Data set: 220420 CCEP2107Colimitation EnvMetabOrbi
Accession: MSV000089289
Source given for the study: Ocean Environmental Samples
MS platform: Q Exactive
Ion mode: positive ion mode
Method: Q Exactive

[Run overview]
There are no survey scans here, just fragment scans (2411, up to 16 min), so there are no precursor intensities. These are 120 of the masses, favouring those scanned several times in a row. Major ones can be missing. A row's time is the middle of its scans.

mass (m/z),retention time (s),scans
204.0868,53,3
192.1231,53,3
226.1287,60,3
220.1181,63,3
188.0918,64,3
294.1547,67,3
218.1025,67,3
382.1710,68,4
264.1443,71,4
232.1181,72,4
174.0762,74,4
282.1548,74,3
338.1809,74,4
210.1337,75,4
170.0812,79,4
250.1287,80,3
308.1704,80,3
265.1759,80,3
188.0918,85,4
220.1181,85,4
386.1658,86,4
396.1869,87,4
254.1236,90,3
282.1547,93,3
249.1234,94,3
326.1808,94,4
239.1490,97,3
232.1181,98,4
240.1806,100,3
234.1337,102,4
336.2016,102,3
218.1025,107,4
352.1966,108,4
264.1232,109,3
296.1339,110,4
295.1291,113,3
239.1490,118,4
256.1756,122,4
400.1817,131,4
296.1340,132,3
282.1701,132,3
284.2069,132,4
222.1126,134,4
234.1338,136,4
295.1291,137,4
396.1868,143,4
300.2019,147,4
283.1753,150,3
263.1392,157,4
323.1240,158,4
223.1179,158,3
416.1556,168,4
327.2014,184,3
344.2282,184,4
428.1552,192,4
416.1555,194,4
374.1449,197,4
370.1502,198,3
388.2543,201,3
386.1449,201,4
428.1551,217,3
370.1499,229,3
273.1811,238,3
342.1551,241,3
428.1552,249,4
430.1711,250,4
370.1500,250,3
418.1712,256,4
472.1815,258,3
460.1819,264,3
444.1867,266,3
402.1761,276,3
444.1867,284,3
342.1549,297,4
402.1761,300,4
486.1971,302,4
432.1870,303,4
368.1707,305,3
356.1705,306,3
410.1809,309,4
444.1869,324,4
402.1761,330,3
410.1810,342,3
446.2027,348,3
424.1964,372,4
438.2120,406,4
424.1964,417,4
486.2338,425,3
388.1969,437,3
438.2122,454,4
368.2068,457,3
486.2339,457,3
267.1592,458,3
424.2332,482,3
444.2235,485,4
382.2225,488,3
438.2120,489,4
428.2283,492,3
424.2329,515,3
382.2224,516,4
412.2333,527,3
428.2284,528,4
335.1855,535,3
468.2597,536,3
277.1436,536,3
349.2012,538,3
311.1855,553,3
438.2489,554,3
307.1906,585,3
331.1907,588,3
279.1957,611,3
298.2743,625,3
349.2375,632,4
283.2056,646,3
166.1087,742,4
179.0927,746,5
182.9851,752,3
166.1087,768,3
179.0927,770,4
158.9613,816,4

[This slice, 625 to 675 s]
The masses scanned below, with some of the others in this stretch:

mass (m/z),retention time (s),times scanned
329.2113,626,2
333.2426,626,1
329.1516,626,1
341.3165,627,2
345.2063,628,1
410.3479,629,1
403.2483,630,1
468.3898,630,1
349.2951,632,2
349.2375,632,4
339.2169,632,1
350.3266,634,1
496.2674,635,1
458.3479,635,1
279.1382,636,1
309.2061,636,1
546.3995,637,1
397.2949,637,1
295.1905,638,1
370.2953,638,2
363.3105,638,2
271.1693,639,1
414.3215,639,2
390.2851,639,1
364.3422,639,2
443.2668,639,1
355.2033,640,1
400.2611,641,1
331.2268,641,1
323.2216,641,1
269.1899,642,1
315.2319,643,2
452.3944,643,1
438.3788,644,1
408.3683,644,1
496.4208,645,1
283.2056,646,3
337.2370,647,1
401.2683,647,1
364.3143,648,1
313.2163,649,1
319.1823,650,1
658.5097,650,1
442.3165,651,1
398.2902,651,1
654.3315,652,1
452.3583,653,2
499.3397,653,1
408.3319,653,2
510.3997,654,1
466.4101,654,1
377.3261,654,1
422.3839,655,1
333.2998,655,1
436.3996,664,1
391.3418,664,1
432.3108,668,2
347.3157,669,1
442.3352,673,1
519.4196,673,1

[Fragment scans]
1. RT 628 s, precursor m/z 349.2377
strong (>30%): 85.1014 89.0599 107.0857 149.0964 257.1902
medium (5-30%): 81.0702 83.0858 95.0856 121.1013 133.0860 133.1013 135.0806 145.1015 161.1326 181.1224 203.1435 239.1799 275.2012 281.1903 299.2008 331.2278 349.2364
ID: C21H33O4+; most likely C21H32O4 as [M+H]+. No structure assigned. Confidence 0.88.
Peak formulas, by exact mass:
  m/z 81.0702 C6H9+
  m/z 83.0858 C6H11+
  m/z 85.1014 C6H13+
  m/z 95.0856 C7H11+
  m/z 107.0857 C8H11+
  m/z 121.1013 C9H13+
  m/z 133.1013 C10H13+
  m/z 135.0806 C9H11O+
  m/z 145.1015 C11H13+
  m/z 149.0964 C10H13O+
  m/z 161.1326 C12H17+
  m/z 181.1224 C11H17O2+
  m/z 203.1435 C14H19O+
  m/z 239.1799 C18H23+
  m/z 257.1902 C18H25O+
  m/z 275.2012 C18H27O2+
  m/z 281.1903 C20H25O+
  m/z 299.2008 C20H27O2+
  m/z 331.2278 C21H31O3+
  m/z 349.2364 C21H33O4+ (precursor)

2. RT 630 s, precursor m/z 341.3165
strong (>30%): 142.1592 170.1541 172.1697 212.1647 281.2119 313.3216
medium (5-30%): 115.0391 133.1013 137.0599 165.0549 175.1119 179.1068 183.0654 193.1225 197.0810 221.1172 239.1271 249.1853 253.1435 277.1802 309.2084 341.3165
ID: C20H41N2O2+; most likely C20H40N2O2 as [M+H]+. No structure assigned. Confidence 0.80.
Peak formulas, by exact mass:
  m/z 133.1013 C10H13+
  m/z 137.0599 C8H9O2+
  m/z 142.1592 C9H20N+
  m/z 170.1541 C10H20NO+
  m/z 172.1697 C10H22NO+
  m/z 175.1119 C12H15O+
  m/z 179.1068 C11H15O2+
  m/z 212.1647 C12H22NO2+
  m/z 313.3216 C19H41N2O+
  m/z 341.3165 C20H41N2O2+ (precursor)

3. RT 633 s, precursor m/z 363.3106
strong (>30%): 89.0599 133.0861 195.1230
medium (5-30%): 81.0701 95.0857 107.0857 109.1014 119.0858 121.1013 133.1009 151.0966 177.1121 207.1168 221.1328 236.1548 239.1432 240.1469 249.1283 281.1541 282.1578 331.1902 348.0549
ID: Likely 3,6,9,12-Tetraoxatetracosan-1-ol, CCCCCCCCCCCCOCCOCCOCCOCCO or a close isomer (C20H42O5, [M+H]+). Confidence 0.75.
Peak formulas, by exact mass:
  m/z 81.0701 C6H9+
  m/z 95.0857 C7H11+
  m/z 107.0857 C8H11+
  m/z 109.1014 C8H13+
  m/z 119.0858 C9H11+
  m/z 121.1013 C9H13+
  m/z 133.1009 C10H13+
  m/z 151.0966 C6H15O4+
  m/z 195.1230 C8H19O5+
Chance of each structure for C20H42O5 [M+H]+:
  3,6,9,12-Tetraoxatetracosan-1-ol, CCCCCCCCCCCCOCCOCCOCCOCCO (0.22)
  other (0.78)

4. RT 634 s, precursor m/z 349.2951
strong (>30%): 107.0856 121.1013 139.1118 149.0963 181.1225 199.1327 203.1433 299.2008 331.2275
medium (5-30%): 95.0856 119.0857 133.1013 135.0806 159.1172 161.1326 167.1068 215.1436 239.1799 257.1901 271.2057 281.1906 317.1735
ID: Best ion formula, uncertain: C19H41O5+. Confidence 0.56.
Peak formulas, by exact mass:
  m/z 95.0856 C7H11+
  m/z 107.0856 C8H11+
  m/z 119.0857 C9H11+
  m/z 121.1013 C9H13+
  m/z 133.1013 C10H13+
  m/z 135.0806 C9H11O+
  m/z 139.1118 C9H15O+
  m/z 149.0963 C10H13O+
  m/z 159.1172 C12H15+
  m/z 161.1326 C12H17+
  m/z 167.1068 C10H15O2+
  m/z 181.1225 C11H17O2+

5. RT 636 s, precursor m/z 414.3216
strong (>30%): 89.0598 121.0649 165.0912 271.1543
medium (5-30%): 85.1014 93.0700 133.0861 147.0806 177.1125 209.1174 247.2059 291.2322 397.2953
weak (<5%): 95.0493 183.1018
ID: C23H44NO5+; most likely C23H40O5 as [M+NH4]+. No structure assigned. Confidence 1.00.
Peak formulas, by exact mass:
  m/z 85.1014 C6H13+
  m/z 93.0700 C7H9+
  m/z 121.0649 C8H9O+
  m/z 147.0806 C10H11O+
  m/z 165.0912 C10H13O2+
  m/z 209.1174 C12H17O3+
  m/z 271.1543 C14H23O5+
  m/z 397.2953 C23H41O5+

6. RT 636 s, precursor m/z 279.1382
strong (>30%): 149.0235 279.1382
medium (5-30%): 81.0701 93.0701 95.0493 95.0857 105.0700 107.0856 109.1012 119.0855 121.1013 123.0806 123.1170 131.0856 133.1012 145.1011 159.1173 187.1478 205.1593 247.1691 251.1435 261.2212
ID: Best ion formula, uncertain: C19H19O2+. This scan alone may not settle the call. Confidence 0.74.
Peak formulas, by exact mass:
  m/z 81.0701 C6H9+
  m/z 93.0701 C7H9+
  m/z 95.0493 C6H7O+
  m/z 95.0857 C7H11+
  m/z 105.0700 C8H9+
  m/z 107.0856 C8H11+
  m/z 109.1012 C8H13+
  m/z 119.0855 C9H11+
  m/z 121.1013 C9H13+
  m/z 123.0806 C8H11O+
  m/z 131.0856 C10H11+
  m/z 133.1012 C10H13+
  m/z 145.1011 C11H13+
  m/z 159.1173 C12H15+
  m/z 251.1435 C18H19O+
  m/z 279.1382 C19H19O2+ (precursor)

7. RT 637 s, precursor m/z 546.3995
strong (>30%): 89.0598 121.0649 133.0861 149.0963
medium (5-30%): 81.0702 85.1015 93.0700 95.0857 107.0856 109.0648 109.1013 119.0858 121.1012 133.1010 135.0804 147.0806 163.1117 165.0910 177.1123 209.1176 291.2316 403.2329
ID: [M+NH4]+ of C29H52O8; a weak lead is CCCCCCCCCc1ccc(OCCOCCOCCOCCOCCOCCOCCO)cc1 or something close to it. Confidence 0.52.
Peak formulas, by exact mass:
  m/z 81.0702 C6H9+
  m/z 85.1015 C6H13+
  m/z 93.0700 C7H9+
  m/z 95.0857 C7H11+
  m/z 107.0856 C8H11+
  m/z 109.0648 C7H9O+
  m/z 109.1013 C8H13+
  m/z 119.0858 C9H11+
  m/z 121.0649 C8H9O+
  m/z 121.1012 C9H13+
  m/z 133.1010 C10H13+
  m/z 135.0804 C9H11O+
  m/z 147.0806 C10H11O+
  m/z 149.0963 C10H13O+
  m/z 163.1117 C11H15O+
  m/z 165.0910 C10H13O2+
  m/z 209.1176 C12H17O3+
  m/z 291.2316 C19H31O2+
  m/z 403.2329 C20H35O8+
Chance of each structure for C29H52O8 [M+NH4]+:
  CCCCCCCCCc1ccc(OCCOCCOCCOCCOCCOCCOCCO)cc1 (0.23)
  CCCCCCC(C)(C)c1ccc(OCCOCCOCCOCCOCCOCCOCCO)cc1 (0.11)
  CCCCCCCCCc1ccccc1OCCOCCOCCOCCOCCOCCOCCO (0.05)
  CCC(C)CCC(CC)c1ccc(OCCOCCOCCOCCOCCOCCOCCO)cc1 (0.04)
  other (0.57)

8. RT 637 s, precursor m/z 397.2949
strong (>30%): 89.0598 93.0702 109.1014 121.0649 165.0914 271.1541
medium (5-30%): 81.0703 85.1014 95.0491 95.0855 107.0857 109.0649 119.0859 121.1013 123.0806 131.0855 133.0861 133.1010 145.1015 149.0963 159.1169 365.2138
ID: Comes out with scan 5, and the two masses fit one molecule, C23H40O5, as [M+NH4]+ there and [M+H]+ here. So this ion is probably C23H41O5+.
Peak formulas, by exact mass:
  m/z 81.0703 C6H9+
  m/z 85.1014 C6H13+
  m/z 93.0702 C7H9+
  m/z 95.0491 C6H7O+
  m/z 95.0855 C7H11+
  m/z 107.0857 C8H11+
  m/z 109.0649 C7H9O+
  m/z 109.1014 C8H13+
  m/z 119.0859 C9H11+
  m/z 121.0649 C8H9O+
  m/z 121.1013 C9H13+
  m/z 123.0806 C8H11O+
  m/z 131.0855 C10H11+
  m/z 133.1010 C10H13+
  m/z 145.1015 C11H13+
  m/z 149.0963 C10H13O+
  m/z 159.1169 C12H15+
  m/z 165.0914 C10H13O2+
  m/z 271.1541 C14H23O5+

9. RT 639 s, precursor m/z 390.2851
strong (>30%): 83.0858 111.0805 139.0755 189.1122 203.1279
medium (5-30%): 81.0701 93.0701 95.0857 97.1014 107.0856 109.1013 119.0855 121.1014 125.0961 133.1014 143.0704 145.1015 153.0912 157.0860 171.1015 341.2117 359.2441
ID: C20H40NO6+; most likely C20H36O6 as [M+NH4]+. No structure assigned. Confidence 0.87.
Peak formulas, by exact mass:
  m/z 81.0701 C6H9+
  m/z 83.0858 C6H11+
  m/z 93.0701 C7H9+
  m/z 95.0857 C7H11+
  m/z 97.1014 C7H13+
  m/z 107.0856 C8H11+
  m/z 109.1013 C8H13+
  m/z 111.0805 C7H11O+
  m/z 119.0855 C9H11+
  m/z 121.1014 C9H13+
  m/z 125.0961 C8H13O+
  m/z 133.1014 C10H13+
  m/z 139.0755 C8H11O2+
  m/z 143.0704 C7H11O3+
  m/z 145.1015 C11H13+
  m/z 153.0912 C9H13O2+
  m/z 157.0860 C8H13O3+
  m/z 171.1015 C9H15O3+
  m/z 189.1122 C9H17O4+
  m/z 203.1279 C10H19O4+
  m/z 359.2441 C19H35O6+

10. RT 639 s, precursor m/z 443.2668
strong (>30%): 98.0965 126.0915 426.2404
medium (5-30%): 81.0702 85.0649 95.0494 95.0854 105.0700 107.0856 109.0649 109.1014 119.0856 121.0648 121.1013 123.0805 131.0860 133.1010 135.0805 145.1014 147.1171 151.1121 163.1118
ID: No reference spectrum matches. Tentative formulas, best first: C24H35N4O4+, score 0.45; C27H36N2NaO2+, score 0.42; C23H40ClN2O4+, score 0.09. Losses from the precursor: NH3 to 426.2404. Small ions: 163.1118 C11H15O+, 151.1121 C10H15O+, 147.1171 C11H15+, 145.1014 C11H13+, 135.0805 C9H11O+, 133.1010 C10H13+, 131.0860 C10H11+, 126.0915 C7H12NO+, 123.0805 C8H11O+, 121.1013 C9H13+, 121.0648 C8H9O+, 119.0856 C9H11+, 109.1014 C8H13+, 109.0649 C7H9O+, 107.0856 C8H11+, 105.0700 C8H9+, 98.0965 C6H12N+, 95.0854 C7H11+, 95.0494 C6H7O+, 85.0649 C5H9O+, 81.0702 C6H9+.

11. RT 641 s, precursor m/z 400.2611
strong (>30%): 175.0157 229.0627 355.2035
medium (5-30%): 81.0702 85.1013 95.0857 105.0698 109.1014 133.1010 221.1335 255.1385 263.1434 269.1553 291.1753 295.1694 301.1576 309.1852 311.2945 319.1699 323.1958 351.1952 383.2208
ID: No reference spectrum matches. Tentative formulas, best first: C21H39NO4P+, score 0.63. Assuming C21H39NO4P+: fragment formulas: 355.2035 C19H32O4P+, 301.1576 C15H26O4P+, 229.0627 C10H14O4P+, 175.0157 C6H8O4P+, 133.1010 C10H13+, 109.1014 C8H13+, 105.0698 C8H9+, 95.0857 C7H11+, 85.1013 C6H13+, 81.0702 C6H9+. Losses from the precursor: C2H7N to 355.2035.

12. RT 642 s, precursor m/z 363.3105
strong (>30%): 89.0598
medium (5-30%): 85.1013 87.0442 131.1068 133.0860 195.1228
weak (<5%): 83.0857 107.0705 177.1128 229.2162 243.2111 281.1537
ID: [M+H]+ of C20H42O5; a weak lead is 3,6,9,12-Tetraoxatetracosan-1-ol, CCCCCCCCCCCCOCCOCCOCCOCCO or something close to it. Confidence 0.56.
Peak formulas, by exact mass:
  m/z 83.0857 C6H11+
  m/z 85.1013 C6H13+
  m/z 87.0442 C4H7O2+
  m/z 131.1068 C7H15O2+
  m/z 195.1228 C8H19O5+
  m/z 229.2162 C14H29O2+
Chance of each structure for C20H42O5 [M+H]+:
  3,6,9,12-Tetraoxatetracosan-1-ol, CCCCCCCCCCCCOCCOCCOCCOCCO (0.29)
  2-[2-[2-[2-(3-methylundecoxy)ethoxy]ethoxy]ethoxy]ethanol, CCCCCCCCC(C)CCOCCOCCOCCOCCO (0.03)
  other (0.68)

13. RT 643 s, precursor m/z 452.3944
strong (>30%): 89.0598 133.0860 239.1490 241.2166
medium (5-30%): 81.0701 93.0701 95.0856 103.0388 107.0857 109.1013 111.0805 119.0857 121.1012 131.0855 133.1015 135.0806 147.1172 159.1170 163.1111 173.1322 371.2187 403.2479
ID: C24H54NO6+; most likely C24H50O6 as [M+NH4]+. No structure assigned. Confidence 0.74.
Peak formulas, by exact mass:
  m/z 81.0701 C6H9+
  m/z 93.0701 C7H9+
  m/z 95.0856 C7H11+
  m/z 103.0388 C4H7O3+
  m/z 107.0857 C8H11+
  m/z 109.1013 C8H13+
  m/z 111.0805 C7H11O+
  m/z 119.0857 C9H11+
  m/z 121.1012 C9H13+
  m/z 131.0855 C10H11+
  m/z 133.1015 C10H13+
  m/z 135.0806 C9H11O+
  m/z 147.1172 C11H15+
  m/z 159.1170 C12H15+
  m/z 163.1111 C11H15O+
  m/z 173.1322 C13H17+
  m/z 239.1490 C10H23O6+
  m/z 241.2166 C15H29O2+
Chance of each structure for C24H50O6 [M+NH4]+:
  CCCCCCCCCCCCCCOCCOCCOCCOCCOCCO (0.38)
  other (0.62)

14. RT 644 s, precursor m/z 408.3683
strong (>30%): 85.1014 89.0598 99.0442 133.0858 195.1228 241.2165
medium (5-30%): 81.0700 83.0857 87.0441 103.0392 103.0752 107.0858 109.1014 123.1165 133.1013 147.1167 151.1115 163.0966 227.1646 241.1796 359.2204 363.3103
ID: Best ion formula, uncertain: C22H50NO5+. Confidence 0.51.
Peak formulas, by exact mass:
  m/z 81.0700 C6H9+
  m/z 83.0857 C6H11+
  m/z 85.1014 C6H13+
  m/z 87.0441 C4H7O2+
  m/z 99.0442 C5H7O2+
  m/z 103.0392 C4H7O3+
  m/z 103.0752 C5H11O2+
  m/z 107.0858 C8H11+
  m/z 109.1014 C8H13+
  m/z 123.1165 C9H15+
  m/z 133.1013 C10H13+
  m/z 147.1167 C11H15+
  m/z 151.1115 C10H15O+
  m/z 163.0966 C7H15O4+
  m/z 195.1228 C8H19O5+
  m/z 363.3103 C20H43O5+

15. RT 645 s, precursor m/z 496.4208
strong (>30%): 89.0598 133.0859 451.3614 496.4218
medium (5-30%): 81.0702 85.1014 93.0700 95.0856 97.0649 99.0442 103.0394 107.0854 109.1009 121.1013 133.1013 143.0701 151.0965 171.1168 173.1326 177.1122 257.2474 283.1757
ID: [M+NH4]+ of C26H54O7; a weak lead is 3,6,9,12,15,18-Hexaoxadotriacontan-1-ol, CCCCCCCCCCCCCCOCCOCCOCCOCCOCCOCCO or something close to it. Confidence 0.51.
Peak formulas, by exact mass:
  m/z 81.0702 C6H9+
  m/z 85.1014 C6H13+
  m/z 93.0700 C7H9+
  m/z 95.0856 C7H11+
  m/z 97.0649 C6H9O+
  m/z 99.0442 C5H7O2+
  m/z 103.0394 C4H7O3+
  m/z 107.0854 C8H11+
  m/z 109.1009 C8H13+
  m/z 121.1013 C9H13+
  m/z 133.1013 C10H13+
  m/z 143.0701 C7H11O3+
  m/z 151.0965 C6H15O4+
  m/z 171.1168 C13H15+
  m/z 173.1326 C13H17+
  m/z 257.2474 C16H33O2+
  m/z 283.1757 C12H27O7+
  m/z 496.4218 C26H58NO7+ (precursor)
Chance of each structure for C26H54O7 [M+NH4]+:
  3,6,9,12,15,18-Hexaoxadotriacontan-1-ol, CCCCCCCCCCCCCCOCCOCCOCCOCCOCCOCCO (0.27)
  other (0.73)

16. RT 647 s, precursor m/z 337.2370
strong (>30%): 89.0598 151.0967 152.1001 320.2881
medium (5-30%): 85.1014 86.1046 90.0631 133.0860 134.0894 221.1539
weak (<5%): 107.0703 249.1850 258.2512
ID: C20H33O4+; most likely C20H32O4 as [M+H]+. No structure assigned. Confidence 0.84.
Peak formulas, by exact mass:
  m/z 85.1014 C6H13+
  m/z 107.0703 C4H11O3+
  m/z 151.0967 C6H15O4+
  m/z 221.1539 C14H21O2+

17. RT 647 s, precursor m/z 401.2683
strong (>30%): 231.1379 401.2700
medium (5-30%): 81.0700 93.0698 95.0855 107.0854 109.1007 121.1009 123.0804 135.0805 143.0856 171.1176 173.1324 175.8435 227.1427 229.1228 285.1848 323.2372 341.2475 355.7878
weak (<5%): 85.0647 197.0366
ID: Ion formula C25H37O4+; adduct and structure open. Confidence 0.94.
Peak formulas, by exact mass:
  m/z 81.0700 C6H9+
  m/z 85.0647 C5H9O+
  m/z 93.0698 C7H9+
  m/z 95.0855 C7H11+
  m/z 107.0854 C8H11+
  m/z 109.1007 C8H13+
  m/z 121.1009 C9H13+
  m/z 123.0804 C8H11O+
  m/z 135.0805 C9H11O+
  m/z 143.0856 C11H11+
  m/z 171.1176 C13H15+
  m/z 173.1324 C13H17+
  m/z 227.1427 C16H19O+
  m/z 229.1228 C15H17O2+
  m/z 231.1379 C15H19O2+
  m/z 285.1848 C19H25O2+
  m/z 323.2372 C23H31O+
  m/z 341.2475 C23H33O2+
  m/z 401.2700 C25H37O4+ (precursor)

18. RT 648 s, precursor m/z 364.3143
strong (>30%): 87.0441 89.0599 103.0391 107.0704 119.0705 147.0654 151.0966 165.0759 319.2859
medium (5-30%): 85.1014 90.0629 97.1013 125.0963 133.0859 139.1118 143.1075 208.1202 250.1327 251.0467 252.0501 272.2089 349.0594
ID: Best ion formula, uncertain: C20H43O5+. The selected precursor is its M+1 isotope peak. Confidence 0.74.

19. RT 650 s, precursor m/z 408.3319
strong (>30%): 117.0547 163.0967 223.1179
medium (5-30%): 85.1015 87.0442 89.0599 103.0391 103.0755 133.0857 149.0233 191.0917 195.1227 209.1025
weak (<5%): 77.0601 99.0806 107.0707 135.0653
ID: [M+NH4]+ of C21H42O6; a weak lead is methyl 2-[2-[2-(2-dodecoxyethoxy)ethoxy]ethoxy]acetate, CCCCCCCCCCCCOCCOCCOCCOCC(=O)OC or something close to it. Confidence 0.70.
Peak formulas, by exact mass:
  m/z 85.1015 C6H13+
  m/z 87.0442 C4H7O2+
  m/z 103.0391 C4H7O3+
  m/z 103.0755 C5H11O2+
  m/z 117.0547 C5H9O3+
  m/z 163.0967 C7H15O4+
  m/z 191.0917 C8H15O5+
  m/z 195.1227 C8H19O5+
  m/z 209.1025 C8H17O6+
  m/z 223.1179 C9H19O6+

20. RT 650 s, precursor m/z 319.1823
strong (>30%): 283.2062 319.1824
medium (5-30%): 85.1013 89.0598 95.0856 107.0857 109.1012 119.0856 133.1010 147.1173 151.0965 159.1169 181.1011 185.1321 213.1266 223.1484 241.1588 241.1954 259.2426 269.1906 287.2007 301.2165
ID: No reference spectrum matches. No confident formula. Losses from the precursor: HCl to 283.2062. Small ions: 159.1169 C12H15+, 147.1173 C11H15+, 133.1010 C10H13+, 119.0856 C9H11+, 109.1012 C8H13+, 107.0857 C8H11+, 95.0856 C7H11+, 89.0598 C4H9O2+, 85.1013 C6H13+. Often a marker: 89.0598 (polyethylene glycol unit); isomers are possible.

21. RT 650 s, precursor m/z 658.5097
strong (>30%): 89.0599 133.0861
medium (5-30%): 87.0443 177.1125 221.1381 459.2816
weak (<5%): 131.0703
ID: C33H72NO11+; most likely C33H68O11 as [M+NH4]+. No structure assigned. Confidence 0.78. Likely class: Organooxygen compounds.
Peak formulas, by exact mass:
  m/z 87.0443 C4H7O2+
  m/z 89.0599 C4H9O2+
  m/z 131.0703 C6H11O3+
  m/z 133.0861 C6H13O3+
  m/z 177.1125 C8H17O4+
  m/z 221.1381 C10H21O5+
  m/z 459.2816 C20H43O11+
Chance of each structure for C33H68O11 [M+NH4]+:
  C13-Alcohol-10-ethoxylate, CCCCCCCCCCCCCOCCOCCOCCOCCOCCOCCOCCOCCOCCOCCO (0.23)
  CCCCCCCCCCCC(C)OCCOCCOCCOCCOCCOCCOCCOCCOCCOCCO (0.20)
  CC(C)CCCCCCCCCCOCCOCCOCCOCCOCCOCCOCCOCCOCCOCCO (0.05)
  other (0.52)

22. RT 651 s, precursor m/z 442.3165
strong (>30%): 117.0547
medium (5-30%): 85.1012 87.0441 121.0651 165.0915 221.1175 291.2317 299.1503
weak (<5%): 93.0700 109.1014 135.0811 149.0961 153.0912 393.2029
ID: [M+NH4]+ of C24H40O6; a weak lead is CCCCCCCCCc1ccc(OCCOCCOCCOCC(=O)OC)cc1 or something close to it. Confidence 0.52.
Peak formulas, by exact mass:
  m/z 85.1012 C6H13+
  m/z 87.0441 C4H7O2+
  m/z 109.1014 C8H13+
  m/z 117.0547 C5H9O3+
  m/z 121.0651 C8H9O+
  m/z 153.0912 C9H13O2+
  m/z 165.0915 C10H13O2+
  m/z 221.1175 C13H17O3+
  m/z 291.2317 C19H31O2+
  m/z 299.1503 C15H23O6+
Chance of each structure for C24H40O6 [M+NH4]+:
  CCCCCCCCCc1ccc(OCCOCCOCCOCC(=O)OC)cc1 (0.43)
  CCCCCCC(C)(C)c1ccc(OCCOCCOCCOCC(=O)OC)cc1 (in silico) (0.04)
  other (0.53)

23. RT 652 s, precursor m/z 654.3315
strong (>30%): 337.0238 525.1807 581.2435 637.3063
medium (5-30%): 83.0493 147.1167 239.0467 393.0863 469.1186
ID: [M+NH4]+ of C33H50O8P2; best candidate, uncertain: CC(C)(C)c1ccc(OP2(=O)OCC3(CO2)COP(=O)(Oc2ccc(C(C)(C)C)cc2C(C)(C)C)OC3)c(C(C)(C)C)c1. Confidence 0.66.
Peak formulas, by exact mass:
  m/z 83.0493 C5H7O+
  m/z 147.1167 C11H15+
  m/z 239.0467 C11H12O4P+
  m/z 337.0238 C11H15O8P2+
  m/z 393.0863 C15H23O8P2+
  m/z 469.1186 C21H27O8P2+
  m/z 525.1807 C25H35O8P2+
  m/z 581.2435 C29H43O8P2+
  m/z 637.3063 C33H51O8P2+
Chance of each structure for C33H50O8P2 [M+NH4]+:
  CC(C)(C)c1ccc(OP2(=O)OCC3(CO2)COP(=O)(Oc2ccc(C(C)(C)C)cc2C(C)(C)C)OC3)c(C(C)(C)C)c1 (0.66)
  other (0.34)

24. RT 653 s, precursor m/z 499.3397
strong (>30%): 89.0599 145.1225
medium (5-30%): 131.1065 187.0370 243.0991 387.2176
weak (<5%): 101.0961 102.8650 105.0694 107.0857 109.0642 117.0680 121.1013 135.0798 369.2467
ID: C24H52O8P+; most likely C24H51O8P as [M+H]+. No structure assigned. Confidence 0.92. Likely class: Organic phosphoric acids and derivatives.
Peak formulas, by exact mass:
  m/z 89.0599 C4H9O2+
  m/z 101.0961 C6H13O+
  m/z 121.1013 C9H13+
  m/z 131.1065 C7H15O2+
  m/z 145.1225 C8H17O2+
  m/z 187.0370 C4H12O6P+
  m/z 243.0991 C8H20O6P+

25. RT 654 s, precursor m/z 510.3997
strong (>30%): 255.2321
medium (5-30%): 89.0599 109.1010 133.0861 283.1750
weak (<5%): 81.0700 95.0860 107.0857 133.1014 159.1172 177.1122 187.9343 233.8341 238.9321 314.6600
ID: [M+NH4]+ of C26H52O8; a weak lead is CCCCCCCCCCCCCC(=O)OCCOCCOCCOCCOCCOCCO or something close to it. Confidence 0.63. Likely class: Fatty Acyls.
Peak formulas, by exact mass:
  m/z 81.0700 C6H9+
  m/z 89.0599 C4H9O2+
  m/z 95.0860 C7H11+
  m/z 107.0857 C8H11+
  m/z 109.1010 C8H13+
  m/z 133.0861 C6H13O3+
  m/z 177.1122 C8H17O4+
  m/z 255.2321 C16H31O2+
  m/z 283.1750 C12H27O7+

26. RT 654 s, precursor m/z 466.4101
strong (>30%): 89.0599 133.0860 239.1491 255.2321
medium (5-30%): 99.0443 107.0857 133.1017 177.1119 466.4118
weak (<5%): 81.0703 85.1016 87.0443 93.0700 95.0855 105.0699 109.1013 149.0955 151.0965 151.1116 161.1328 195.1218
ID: C25H56NO6+; most likely C25H52O6 as [M+NH4]+. No structure assigned. Confidence 0.87.
Peak formulas, by exact mass:
  m/z 95.0855 C7H11+
  m/z 99.0443 C5H7O2+
  m/z 107.0857 C8H11+
  m/z 109.1013 C8H13+
  m/z 133.1017 C10H13+
  m/z 151.1116 C10H15O+
  m/z 239.1491 C10H23O6+
  m/z 255.2321 C16H31O2+
  m/z 466.4118 C25H56NO6+ (precursor)
Chance of each structure for C25H52O6 [M+NH4]+:
  CCCCCCCCCCCCCCCOCCOCCOCCOCCOCCO (0.22)
  CCCCCCCCCCCCCC(C)OCCOCCOCCOCCOCCO (in silico) (0.04)
  other (0.74)

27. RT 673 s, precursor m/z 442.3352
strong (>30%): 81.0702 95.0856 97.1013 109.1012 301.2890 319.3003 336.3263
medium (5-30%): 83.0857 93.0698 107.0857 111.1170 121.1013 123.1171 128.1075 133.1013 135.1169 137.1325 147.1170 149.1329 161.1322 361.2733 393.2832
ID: Best formula C25H47NO3S as [M+H]+; not identified further.
Peak formulas, by exact mass:
  m/z 81.0702 C6H9+
  m/z 83.0857 C6H11+
  m/z 93.0698 C7H9+
  m/z 95.0856 C7H11+
  m/z 97.1013 C7H13+
  m/z 107.0857 C8H11+
  m/z 109.1012 C8H13+
  m/z 111.1170 C8H15+
  m/z 121.1013 C9H13+
  m/z 123.1171 C9H15+
  m/z 128.1075 C7H14NO+
  m/z 133.1013 C10H13+
  m/z 135.1169 C10H15+
  m/z 137.1325 C10H17+
  m/z 147.1170 C11H15+
  m/z 149.1329 C11H17+
  m/z 161.1322 C12H17+
  m/z 301.2890 C22H37+
  m/z 319.3003 C22H39O+
  m/z 336.3263 C22H42NO+
  m/z 393.2832 C24H41O2S+

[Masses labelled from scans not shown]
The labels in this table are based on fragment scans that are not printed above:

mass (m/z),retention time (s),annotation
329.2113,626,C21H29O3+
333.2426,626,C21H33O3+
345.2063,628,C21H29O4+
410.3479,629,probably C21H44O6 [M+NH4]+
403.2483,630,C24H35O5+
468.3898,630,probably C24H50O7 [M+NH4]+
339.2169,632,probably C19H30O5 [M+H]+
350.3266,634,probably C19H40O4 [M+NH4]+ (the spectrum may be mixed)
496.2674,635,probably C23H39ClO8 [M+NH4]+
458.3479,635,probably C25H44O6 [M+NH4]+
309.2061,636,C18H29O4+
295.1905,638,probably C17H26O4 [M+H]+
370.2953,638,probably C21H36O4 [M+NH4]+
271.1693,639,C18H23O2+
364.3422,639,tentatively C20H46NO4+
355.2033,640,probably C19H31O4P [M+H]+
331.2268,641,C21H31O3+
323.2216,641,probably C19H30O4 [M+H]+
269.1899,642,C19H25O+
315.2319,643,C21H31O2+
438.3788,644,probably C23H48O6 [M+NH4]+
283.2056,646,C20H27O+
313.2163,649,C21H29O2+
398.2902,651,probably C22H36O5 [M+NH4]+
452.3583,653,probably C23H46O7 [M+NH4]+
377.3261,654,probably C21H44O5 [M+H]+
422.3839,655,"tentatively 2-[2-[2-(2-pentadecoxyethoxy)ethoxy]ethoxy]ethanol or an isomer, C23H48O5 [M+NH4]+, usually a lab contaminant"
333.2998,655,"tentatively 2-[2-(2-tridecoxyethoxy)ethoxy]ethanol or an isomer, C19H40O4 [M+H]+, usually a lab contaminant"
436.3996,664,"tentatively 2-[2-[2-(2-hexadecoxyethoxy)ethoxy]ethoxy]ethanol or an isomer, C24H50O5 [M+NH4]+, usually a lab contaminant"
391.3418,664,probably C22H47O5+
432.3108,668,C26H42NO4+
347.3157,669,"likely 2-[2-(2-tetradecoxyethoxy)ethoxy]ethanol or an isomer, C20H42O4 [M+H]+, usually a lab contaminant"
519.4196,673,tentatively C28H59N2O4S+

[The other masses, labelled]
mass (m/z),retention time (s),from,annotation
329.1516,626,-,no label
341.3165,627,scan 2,probably C20H40N2O2 [M+H]+
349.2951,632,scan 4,tentatively C19H41O5+
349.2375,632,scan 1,probably C21H32O4 [M+H]+
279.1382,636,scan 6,tentatively C19H19O2+
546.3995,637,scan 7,"tentatively CCCCCCCCCc1ccc(OCCOCCOCCOCCOCCOCCOCCO)cc1 or an isomer, C29H52O8 [M+NH4]+, usually a lab contaminant"
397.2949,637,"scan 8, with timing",probably [M+H]+ of the molecule that gives 414.3215 (C23H40O5)
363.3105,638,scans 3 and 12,"likely 3,6,9,12-Tetraoxatetracosan-1-ol or an isomer, C20H42O5 [M+H]+, usually a lab contaminant"
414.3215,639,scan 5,probably C23H40O5 [M+NH4]+
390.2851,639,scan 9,probably C20H36O6 [M+NH4]+
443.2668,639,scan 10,no label
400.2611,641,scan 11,no label
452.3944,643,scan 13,probably C24H50O6 [M+NH4]+
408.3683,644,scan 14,tentatively C22H50NO5+
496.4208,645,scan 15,"tentatively 3,6,9,12,15,18-Hexaoxadotriacontan-1-ol or an isomer, C26H54O7 [M+NH4]+, usually a lab contaminant"
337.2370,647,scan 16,probably C20H32O4 [M+H]+
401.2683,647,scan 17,C25H37O4+
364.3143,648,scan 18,perhaps an isotope peak of C20H43O5+
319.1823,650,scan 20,no label
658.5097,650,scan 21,probably C33H68O11 [M+NH4]+
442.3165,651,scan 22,"tentatively CCCCCCCCCc1ccc(OCCOCCOCCOCC(=O)OC)cc1 or an isomer, C24H40O6 [M+NH4]+, usually a lab contaminant"
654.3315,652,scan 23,"tentatively CC(C)(C)c1ccc(OP2(=O)OCC3(CO2)COP(=O)(Oc2ccc(C(C)(C)C)cc2C(C)(C)C)OC3)c(C(C)(C)C)c1, C33H50O8P2 [M+NH4]+, usually a lab contaminant"
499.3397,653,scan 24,probably C24H51O8P [M+H]+
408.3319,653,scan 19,"tentatively methyl 2-[2-[2-(2-dodecoxyethoxy)ethoxy]ethoxy]acetate or an isomer, C21H42O6 [M+NH4]+, usually a lab contaminant"
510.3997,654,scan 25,"tentatively CCCCCCCCCCCCCC(=O)OCCOCCOCCOCCOCCOCCO or an isomer, C26H52O8 [M+NH4]+, usually a lab contaminant"
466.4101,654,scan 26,probably C25H52O6 [M+NH4]+
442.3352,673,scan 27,probably C25H47NO3S [M+H]+

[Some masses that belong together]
- At 639 s, 2 masses probably come from one molecule, C23H40O5: 414.3215 [M+NH4]+ and 397.2949 [M+H]+.